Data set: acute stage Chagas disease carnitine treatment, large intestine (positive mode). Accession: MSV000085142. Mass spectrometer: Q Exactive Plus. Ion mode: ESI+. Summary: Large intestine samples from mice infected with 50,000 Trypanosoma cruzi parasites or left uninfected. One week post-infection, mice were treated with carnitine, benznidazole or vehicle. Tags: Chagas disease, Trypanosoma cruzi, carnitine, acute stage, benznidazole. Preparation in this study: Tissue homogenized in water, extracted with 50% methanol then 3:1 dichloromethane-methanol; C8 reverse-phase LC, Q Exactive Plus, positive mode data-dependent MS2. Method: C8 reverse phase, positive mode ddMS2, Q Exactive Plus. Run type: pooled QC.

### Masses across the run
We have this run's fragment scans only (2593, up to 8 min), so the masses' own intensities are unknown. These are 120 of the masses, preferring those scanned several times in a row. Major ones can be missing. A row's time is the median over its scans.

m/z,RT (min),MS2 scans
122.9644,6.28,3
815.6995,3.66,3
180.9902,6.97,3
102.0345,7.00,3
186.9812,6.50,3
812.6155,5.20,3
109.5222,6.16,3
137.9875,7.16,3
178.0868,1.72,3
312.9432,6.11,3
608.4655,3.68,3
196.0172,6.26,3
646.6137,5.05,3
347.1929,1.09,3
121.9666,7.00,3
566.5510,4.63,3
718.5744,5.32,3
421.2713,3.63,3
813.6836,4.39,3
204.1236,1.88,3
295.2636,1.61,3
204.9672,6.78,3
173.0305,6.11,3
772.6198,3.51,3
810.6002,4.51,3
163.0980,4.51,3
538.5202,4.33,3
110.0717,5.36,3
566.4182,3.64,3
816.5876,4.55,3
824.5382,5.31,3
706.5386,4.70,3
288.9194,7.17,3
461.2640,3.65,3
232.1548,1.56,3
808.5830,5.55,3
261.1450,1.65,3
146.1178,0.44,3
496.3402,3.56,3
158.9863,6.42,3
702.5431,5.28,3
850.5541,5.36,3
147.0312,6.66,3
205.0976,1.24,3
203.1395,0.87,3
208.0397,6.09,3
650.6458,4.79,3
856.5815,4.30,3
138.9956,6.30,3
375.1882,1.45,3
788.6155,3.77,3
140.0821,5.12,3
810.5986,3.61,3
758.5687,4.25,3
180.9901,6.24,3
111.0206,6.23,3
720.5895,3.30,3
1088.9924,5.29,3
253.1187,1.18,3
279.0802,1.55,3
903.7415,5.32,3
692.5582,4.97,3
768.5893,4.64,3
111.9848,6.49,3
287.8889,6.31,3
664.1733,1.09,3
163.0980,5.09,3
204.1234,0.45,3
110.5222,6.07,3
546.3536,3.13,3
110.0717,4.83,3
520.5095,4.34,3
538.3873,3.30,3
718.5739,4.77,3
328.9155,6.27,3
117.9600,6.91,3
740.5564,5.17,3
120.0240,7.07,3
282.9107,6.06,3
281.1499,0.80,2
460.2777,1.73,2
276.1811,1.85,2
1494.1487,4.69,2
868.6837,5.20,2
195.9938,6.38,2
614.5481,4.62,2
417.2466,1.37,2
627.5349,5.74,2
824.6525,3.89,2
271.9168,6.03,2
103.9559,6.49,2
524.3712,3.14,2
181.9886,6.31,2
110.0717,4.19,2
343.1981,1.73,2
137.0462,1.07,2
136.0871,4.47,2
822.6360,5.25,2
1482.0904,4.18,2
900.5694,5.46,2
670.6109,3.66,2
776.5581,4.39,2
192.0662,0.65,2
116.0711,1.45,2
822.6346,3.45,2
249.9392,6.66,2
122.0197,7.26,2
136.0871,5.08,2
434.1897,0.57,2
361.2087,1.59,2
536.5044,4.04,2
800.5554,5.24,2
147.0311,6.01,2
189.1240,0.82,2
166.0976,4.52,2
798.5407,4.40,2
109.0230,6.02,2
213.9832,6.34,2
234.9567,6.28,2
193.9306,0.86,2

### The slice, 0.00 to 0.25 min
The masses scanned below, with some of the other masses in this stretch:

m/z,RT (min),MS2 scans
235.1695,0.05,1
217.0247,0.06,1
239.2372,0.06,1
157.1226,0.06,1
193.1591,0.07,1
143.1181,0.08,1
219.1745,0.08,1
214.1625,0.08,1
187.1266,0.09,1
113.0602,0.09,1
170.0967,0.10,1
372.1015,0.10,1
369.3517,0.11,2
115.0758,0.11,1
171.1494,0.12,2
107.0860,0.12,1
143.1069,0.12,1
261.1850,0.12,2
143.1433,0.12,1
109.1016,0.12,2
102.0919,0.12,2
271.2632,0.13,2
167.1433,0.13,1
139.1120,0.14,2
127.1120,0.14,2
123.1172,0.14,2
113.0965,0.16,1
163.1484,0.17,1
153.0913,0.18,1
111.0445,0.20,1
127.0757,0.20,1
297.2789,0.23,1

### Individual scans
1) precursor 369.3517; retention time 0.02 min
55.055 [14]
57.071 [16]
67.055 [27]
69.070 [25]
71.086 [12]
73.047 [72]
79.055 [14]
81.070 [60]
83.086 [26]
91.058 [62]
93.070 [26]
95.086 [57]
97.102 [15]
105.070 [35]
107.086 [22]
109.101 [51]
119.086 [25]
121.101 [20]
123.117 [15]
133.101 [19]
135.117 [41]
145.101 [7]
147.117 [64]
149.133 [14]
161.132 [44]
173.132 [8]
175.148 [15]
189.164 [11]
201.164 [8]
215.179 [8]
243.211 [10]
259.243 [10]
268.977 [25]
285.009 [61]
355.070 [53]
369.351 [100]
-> Ion formula C27H45+; adduct and structure open. This scan alone may not settle the call.
Peaks: m/z 369.351 C27H45+ precursor | m/z 259.243 C19H31+ (C8H14 lost) | m/z 243.211 C18H27+ (C9H18 lost) | m/z 215.179 C16H23+ (C11H22 lost) | m/z 201.164 C15H21+ (C12H24 lost) | m/z 189.164 C14H21+ (C13H24 lost) | m/z 175.148 C13H19+ (C14H26 lost) | m/z 173.132 C13H17+ (C14H28 lost) | m/z 161.132 C12H17+ | m/z 149.133 C11H17+ | m/z 147.117 C11H15+ | m/z 145.101 C11H13+ | m/z 135.117 C10H15+ | m/z 133.101 C10H13+ | m/z 123.117 C9H15+ | m/z 121.101 C9H13+ | m/z 119.086 C9H11+ | m/z 109.101 C8H13+ | m/z 107.086 C8H11+ | m/z 105.070 C8H9+ | m/z 97.102 C7H13+ | m/z 95.086 C7H11+ | m/z 93.070 C7H9+ | m/z 83.086 C6H11+ | m/z 81.070 C6H9+ | m/z 79.055 C6H7+ | m/z 71.086 C5H11+ | m/z 69.070 C5H9+ | m/z 67.055 C5H7+ | m/z 57.071 C4H9+ | m/z 55.055 C4H7+
Structure candidates, most likely first: 0.16 Cholestan-3-One, CC(C)CCCC(C)C1CCC2C3CCC4CC(=O)CCC4(C)C3CCC12C as [M+H-H2O]+ | 0.06 5-beta-cholestan-3-beta,6-beta-diol, CC(C)CCCC(C)C1CCC2C3CC(O)C4CC(O)CCC4(C)C3CCC12C as [M+H-2H2O]+ | 0.06 5beta-cholestane-3alpha,7alpha-diol, CC(C)CCCC(C)C1CCC2C3C(O)CC4CC(O)CCC4(C)C3CCC12C as [M+H-2H2O]+ | 0.05 5alpha-Hydroxycholesterol, CC(C)CCCC(C)C1CCC2C3CCC4(O)CC(O)CCC4(C)C3CCC12C as [M+H-2H2O]+ | 0.05 CC(C)CCCC(C)C1CCC2C3CCC4CC(O)CC(O)C4(C)C3CCC12C as [M+H-2H2O]+ | 0.62 something else

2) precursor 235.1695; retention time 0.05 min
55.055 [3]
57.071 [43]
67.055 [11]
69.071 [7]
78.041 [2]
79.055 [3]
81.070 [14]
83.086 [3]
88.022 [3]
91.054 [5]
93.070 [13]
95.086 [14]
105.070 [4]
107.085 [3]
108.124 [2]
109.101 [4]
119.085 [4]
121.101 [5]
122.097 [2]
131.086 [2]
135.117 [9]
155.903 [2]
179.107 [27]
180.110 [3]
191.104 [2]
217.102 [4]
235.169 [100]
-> [M+H]+ of C15H22O2, probably 3,5-Ditert-butyl-4-hydroxybenzaldehyde, CC(C)(C)c1cc(C=O)cc(C(C)(C)C)c1O.
Peaks: m/z 235.169 C15H23O2+ precursor | m/z 179.107 C11H15O2+ (C4H8 lost) | m/z 135.117 C10H15+ (C5H8O2 lost) | m/z 131.086 C10H11+ (C5H12O2 lost) | m/z 121.101 C9H13+ (C6H10O2 lost) | m/z 119.085 C9H11+ (C6H12O2 lost) | m/z 109.101 C8H13+ (C7H10O2 lost) | m/z 107.085 C8H11+ (C7H12O2 lost) | m/z 105.070 C8H9+ (C7H14O2 lost) | m/z 95.086 C7H11+ (C8H12O2 lost) | m/z 93.070 C7H9+ (C8H14O2 lost) | m/z 91.054 C7H7+ benzyl/tropylium | m/z 83.086 C6H11+ (C9H12O2 lost) | m/z 81.070 C6H9+ (C9H14O2 lost) | m/z 79.055 C6H7+ (C9H16O2 lost) | m/z 69.071 C5H9+ (C10H14O2 lost) | m/z 67.055 C5H7+ (C10H16O2 lost) | m/z 57.071 C4H9+ (C11H14O2 lost) | m/z 55.055 C4H7+ (C11H16O2 lost)
Structure candidates for C15H22O2 [M+H]+, most likely first: 0.76 3,5-Ditert-butyl-4-hydroxybenzaldehyde, CC(C)(C)c1cc(C=O)cc(C(C)(C)C)c1O | 0.09 3,5-Di-tert-butylsalicylaldehyde, CC(C)(C)c1cc(C=O)c(O)c(C(C)(C)C)c1 | 0.15 something else

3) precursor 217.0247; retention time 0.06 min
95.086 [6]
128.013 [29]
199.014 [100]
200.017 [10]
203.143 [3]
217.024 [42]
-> Likely inorganic or metal-containing ion. This scan alone may not settle the call.

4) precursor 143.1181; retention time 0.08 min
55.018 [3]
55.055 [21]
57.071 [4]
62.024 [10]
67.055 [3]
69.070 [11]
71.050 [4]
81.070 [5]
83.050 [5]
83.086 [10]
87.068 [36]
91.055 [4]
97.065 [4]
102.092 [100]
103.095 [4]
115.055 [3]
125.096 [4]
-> Best ion formula, uncertain: C7H15N2O+.
Peaks: m/z 102.092 C5H12NO+ (C2H3N lost) | m/z 83.086 C6H11+ (CH4N2O lost) | m/z 83.050 C5H7O+ (C2H8N2 lost) | m/z 81.070 C6H9+ (CH6N2O lost) | m/z 71.050 C4H7O+ (C3H8N2 lost) | m/z 69.070 C5H9+ (C2H6N2O lost) | m/z 57.071 C4H9+ (C3H6N2O lost) | m/z 55.055 C4H7+ (C3H8N2O lost)

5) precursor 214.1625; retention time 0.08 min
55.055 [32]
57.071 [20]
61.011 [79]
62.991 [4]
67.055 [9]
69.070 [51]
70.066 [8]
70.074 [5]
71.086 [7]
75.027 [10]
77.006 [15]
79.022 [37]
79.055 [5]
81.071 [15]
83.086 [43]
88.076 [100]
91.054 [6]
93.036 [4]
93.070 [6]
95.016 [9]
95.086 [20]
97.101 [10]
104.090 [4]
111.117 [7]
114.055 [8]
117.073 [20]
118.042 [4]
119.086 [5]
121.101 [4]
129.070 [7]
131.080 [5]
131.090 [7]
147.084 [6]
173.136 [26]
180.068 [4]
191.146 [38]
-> Best ion formula, uncertain: C12H24NS+. This scan alone may not settle the call.
Peaks: m/z 173.136 C10H21S+ (C2H3N lost) | m/z 131.090 C7H15S+ (C5H9N lost) | m/z 121.101 C9H13+ | m/z 117.073 C6H13S+ (C6H11N lost) | m/z 111.117 C8H15+ (C4H9NS lost) | m/z 97.101 C7H13+ (C5H11NS lost) | m/z 95.086 C7H11+ (C5H13NS lost) | m/z 93.070 C7H9+ | m/z 91.054 C7H7+ | m/z 83.086 C6H11+ (C6H13NS lost) | m/z 81.071 C6H9+ (C6H15NS lost) | m/z 79.055 C6H7+ | m/z 75.027 C3H7S+ (C9H17N lost) | m/z 71.086 C5H11+ (C7H13NS lost) | m/z 70.066 C4H8N+ (C8H16S lost) | m/z 69.070 C5H9+ (C7H15NS lost) | m/z 67.055 C5H7+ (C7H17NS lost) | m/z 61.011 C2H5S+ (C10H19N lost) | m/z 57.071 C4H9+ (C8H15NS lost) | m/z 55.055 C4H7+ (C8H17NS lost)

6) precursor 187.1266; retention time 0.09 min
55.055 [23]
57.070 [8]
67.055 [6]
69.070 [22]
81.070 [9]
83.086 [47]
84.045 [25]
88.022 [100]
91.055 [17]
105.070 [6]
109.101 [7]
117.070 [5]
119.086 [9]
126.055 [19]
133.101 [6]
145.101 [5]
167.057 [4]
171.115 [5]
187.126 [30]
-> [M+H]+ of C9H18N2S, probably 3-cyclohexyl-1,1-dimethylthiourea, CN(C)C(=S)NC1CCCCC1. This scan alone may not settle the call.
Peaks: m/z 187.126 C9H19N2S+ precursor | m/z 109.101 C8H13+ (CH6N2S lost) | m/z 91.055 C7H7+ | m/z 88.022 C3H6NS+ (C6H13N lost) | m/z 83.086 C6H11+ (C3H8N2S lost) | m/z 81.070 C6H9+ (C3H10N2S lost) | m/z 69.070 C5H9+ (C4H10N2S lost) | m/z 67.055 C5H7+ (C4H12N2S lost) | m/z 57.070 C4H9+ (C5H10N2S lost) | m/z 55.055 C4H7+ (C5H12N2S lost)
Structure candidates for C9H18N2S [M+H]+, most likely first: 0.73 3-cyclohexyl-1,1-dimethylthiourea, CN(C)C(=S)NC1CCCCC1 | 0.27 something else

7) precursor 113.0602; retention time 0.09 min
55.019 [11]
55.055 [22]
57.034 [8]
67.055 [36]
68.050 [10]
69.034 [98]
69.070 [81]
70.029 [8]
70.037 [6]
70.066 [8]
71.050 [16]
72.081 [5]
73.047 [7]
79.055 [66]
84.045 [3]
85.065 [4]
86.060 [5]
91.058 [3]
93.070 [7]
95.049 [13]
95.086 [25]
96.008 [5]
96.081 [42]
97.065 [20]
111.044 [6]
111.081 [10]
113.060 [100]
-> Best ion formula, uncertain: C6H9O2+.
Peaks: m/z 113.060 C6H9O2+ precursor | m/z 95.049 C6H7O+ (H2O lost) | m/z 85.065 C5H9O+ (CO lost) | m/z 71.050 C4H7O+ (C2H2O lost) | m/z 69.070 C5H9+ (CO2 lost) | m/z 69.034 C4H5O+ (C2H4O lost) | m/z 67.055 C5H7+ (CH2O2 lost) | m/z 57.034 C3H5O+ (C3H4O lost) | m/z 55.055 C4H7+ (C2H2O2 lost) | m/z 55.019 C3H3O+ (C3H6O lost)

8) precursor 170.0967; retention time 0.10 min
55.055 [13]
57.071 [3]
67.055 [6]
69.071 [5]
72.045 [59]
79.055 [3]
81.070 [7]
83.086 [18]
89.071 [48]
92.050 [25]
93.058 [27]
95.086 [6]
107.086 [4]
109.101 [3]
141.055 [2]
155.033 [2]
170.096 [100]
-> Ion formula C12H12N+; adduct and structure open.

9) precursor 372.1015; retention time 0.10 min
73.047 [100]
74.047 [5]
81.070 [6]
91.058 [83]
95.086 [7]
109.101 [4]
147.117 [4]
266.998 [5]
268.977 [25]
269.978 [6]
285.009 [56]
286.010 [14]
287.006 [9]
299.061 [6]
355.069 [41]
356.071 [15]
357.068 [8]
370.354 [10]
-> Likely siloxane background ion.

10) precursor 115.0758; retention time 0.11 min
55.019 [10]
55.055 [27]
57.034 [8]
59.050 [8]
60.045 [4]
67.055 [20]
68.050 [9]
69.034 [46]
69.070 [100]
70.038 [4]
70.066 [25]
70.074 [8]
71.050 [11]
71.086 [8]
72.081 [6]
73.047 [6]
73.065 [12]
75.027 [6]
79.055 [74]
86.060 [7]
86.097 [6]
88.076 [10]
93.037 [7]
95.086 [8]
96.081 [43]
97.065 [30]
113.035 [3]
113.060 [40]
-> Mass differences fit H2O to 97.065, 2 H2O to 79.055, CH2O2 to 69.070, C2H6O to 69.034. Fragments with one fitting formula: 97.065 C6H9O+, 86.060 C4H8NO+, 73.065 C4H9O+, 71.086 C5H11+, 71.050 C4H7O+, 70.066 C4H8N+, 69.070 C5H9+, 69.034 C4H5O+, 68.050 C4H6N+, 67.055 C5H7+, 59.050 C3H7O+, 57.034 C3H5O+, 55.055 C4H7+, 55.019 C3H3O+. Possible markers: 70.066 (proline immonium). No formula scored well. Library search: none.

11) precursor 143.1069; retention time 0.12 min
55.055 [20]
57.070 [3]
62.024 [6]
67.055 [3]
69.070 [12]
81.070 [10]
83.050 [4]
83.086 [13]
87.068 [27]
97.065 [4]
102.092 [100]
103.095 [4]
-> C8H15O2+; most likely C8H14O2 as [M+H]+. No structure assigned. Much of the strong signal is not assigned to this ion.

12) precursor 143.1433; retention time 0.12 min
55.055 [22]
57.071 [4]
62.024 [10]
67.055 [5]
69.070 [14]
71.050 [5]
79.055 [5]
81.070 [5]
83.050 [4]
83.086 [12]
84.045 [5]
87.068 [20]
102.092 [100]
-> C9H19O+; most likely C9H18O as [M+H]+. No structure assigned. Much of the strong signal is not assigned to this ion.

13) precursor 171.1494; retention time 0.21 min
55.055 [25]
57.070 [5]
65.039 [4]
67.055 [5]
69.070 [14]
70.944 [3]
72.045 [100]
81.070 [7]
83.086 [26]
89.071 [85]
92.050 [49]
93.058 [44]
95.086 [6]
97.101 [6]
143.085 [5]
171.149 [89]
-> C9H19N2O+; most likely C9H18N2O as [M+H]+. No structure assigned.
Peaks: m/z 171.149 C9H19N2O+ precursor | m/z 97.101 C7H13+ (C2H6N2O lost) | m/z 95.086 C7H11+ (C2H8N2O lost) | m/z 93.058 C6H7N+• | m/z 92.050 C6H6N+ | m/z 89.071 C3H9N2O+ (C6H10 lost) | m/z 83.086 C6H11+ (C3H8N2O lost) | m/z 81.070 C6H9+ (C3H10N2O lost) | m/z 72.045 C3H6NO+ (C6H13N lost) | m/z 69.070 C5H9+ (C4H10N2O lost) | m/z 67.055 C5H7+ (C4H12N2O lost) | m/z 65.039 C5H5+ | m/z 57.070 C4H9+ (C5H10N2O lost) | m/z 55.055 C4H7+ (C5H12N2O lost)
Structure candidates for C9H18N2O [M+H]+, most likely first: 0.22 3-Cyclohexyl-1,1-dimethylurea, CN(C)C(=O)NC1CCCCC1 | 0.78 something else

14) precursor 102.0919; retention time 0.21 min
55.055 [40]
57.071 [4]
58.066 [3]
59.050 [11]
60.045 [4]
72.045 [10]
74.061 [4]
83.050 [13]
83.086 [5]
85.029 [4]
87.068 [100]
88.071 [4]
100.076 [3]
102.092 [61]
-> Best ion formula, uncertain: C5H12NO+. Possibly formed in the source.
Peaks: m/z 102.092 C5H12NO+ precursor | m/z 72.045 C3H6NO+ (C2H6 lost) | m/z 60.045 C2H6NO+ (C3H6 lost) | m/z 59.050 C3H7O+ (C2H5N lost) | m/z 57.071 C4H9+ (CH3NO lost) | m/z 55.055 C4H7+ (CH5NO lost)

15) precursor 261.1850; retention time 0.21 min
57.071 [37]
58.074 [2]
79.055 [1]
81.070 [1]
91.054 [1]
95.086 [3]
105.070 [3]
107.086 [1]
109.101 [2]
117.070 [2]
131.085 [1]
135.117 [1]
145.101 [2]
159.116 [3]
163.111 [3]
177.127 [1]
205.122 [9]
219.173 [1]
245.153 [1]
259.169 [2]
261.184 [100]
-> C17H25O2+; most likely C17H24O2 as [M+H]+. No structure assigned.
Peaks: m/z 261.184 C17H25O2+ precursor | m/z 205.122 C13H17O2+ (C4H8 lost) | m/z 163.111 C11H15O+ (C6H10O lost) | m/z 159.116 C12H15+ (C5H10O2 lost) | m/z 145.101 C11H13+ (C6H12O2 lost) | m/z 117.070 C9H9+ (C8H16O2 lost) | m/z 109.101 C8H13+ (C9H12O2 lost) | m/z 105.070 C8H9+ (C9H16O2 lost) | m/z 95.086 C7H11+ (C10H14O2 lost) | m/z 57.071 C4H9+

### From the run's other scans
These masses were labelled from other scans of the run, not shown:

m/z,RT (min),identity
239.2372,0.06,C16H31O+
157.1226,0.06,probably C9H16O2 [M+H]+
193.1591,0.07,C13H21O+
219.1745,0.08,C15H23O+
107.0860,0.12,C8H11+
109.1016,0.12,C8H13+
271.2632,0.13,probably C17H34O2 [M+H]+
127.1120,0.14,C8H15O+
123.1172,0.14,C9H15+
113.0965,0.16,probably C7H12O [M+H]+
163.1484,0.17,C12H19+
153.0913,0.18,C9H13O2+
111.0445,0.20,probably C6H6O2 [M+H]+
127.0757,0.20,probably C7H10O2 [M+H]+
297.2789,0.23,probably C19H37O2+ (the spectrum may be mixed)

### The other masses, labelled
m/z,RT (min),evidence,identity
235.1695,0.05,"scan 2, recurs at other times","likely 3,5-Ditert-butyl-4-hydroxybenzaldehyde, C15H22O2 [M+H]+, usually a lab contaminant (perhaps background, or a peak's tail)"
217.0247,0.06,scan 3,probably an inorganic or metal-containing ion
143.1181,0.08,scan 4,tentatively C7H15N2O+
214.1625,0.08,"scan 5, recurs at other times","tentatively C12H24NS+ (perhaps background, or a peak's tail)"
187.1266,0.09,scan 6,"likely 3-cyclohexyl-1,1-dimethylthiourea, C9H18N2S [M+H]+"
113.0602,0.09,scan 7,tentatively C6H9O2+
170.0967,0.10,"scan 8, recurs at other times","probably C12H12N+ (perhaps background, or a peak's tail)"
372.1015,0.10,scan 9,probably a siloxane background ion
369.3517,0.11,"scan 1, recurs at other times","probably C27H45+ (perhaps background, or a peak's tail)"
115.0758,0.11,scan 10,no label
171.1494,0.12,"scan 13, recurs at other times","probably C9H18N2O [M+H]+ (perhaps background, or a peak's tail)"
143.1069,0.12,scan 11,probably C8H14O2 [M+H]+ (the spectrum may be mixed)
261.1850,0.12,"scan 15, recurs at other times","probably C17H24O2 [M+H]+ (perhaps background, or a peak's tail)"
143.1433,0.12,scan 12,probably C9H18O [M+H]+ (the spectrum may be mixed)
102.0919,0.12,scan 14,tentatively C5H12NO+
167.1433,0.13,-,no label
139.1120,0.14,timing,probably [M+H-H2O]+ of the molecule that gives 157.1226 (C9H16O2)

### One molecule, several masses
- At 0.06 min, 2 masses probably come from one molecule, C9H16O2: 157.1226 [M+H]+ and 139.1120 [M+H-H2O]+.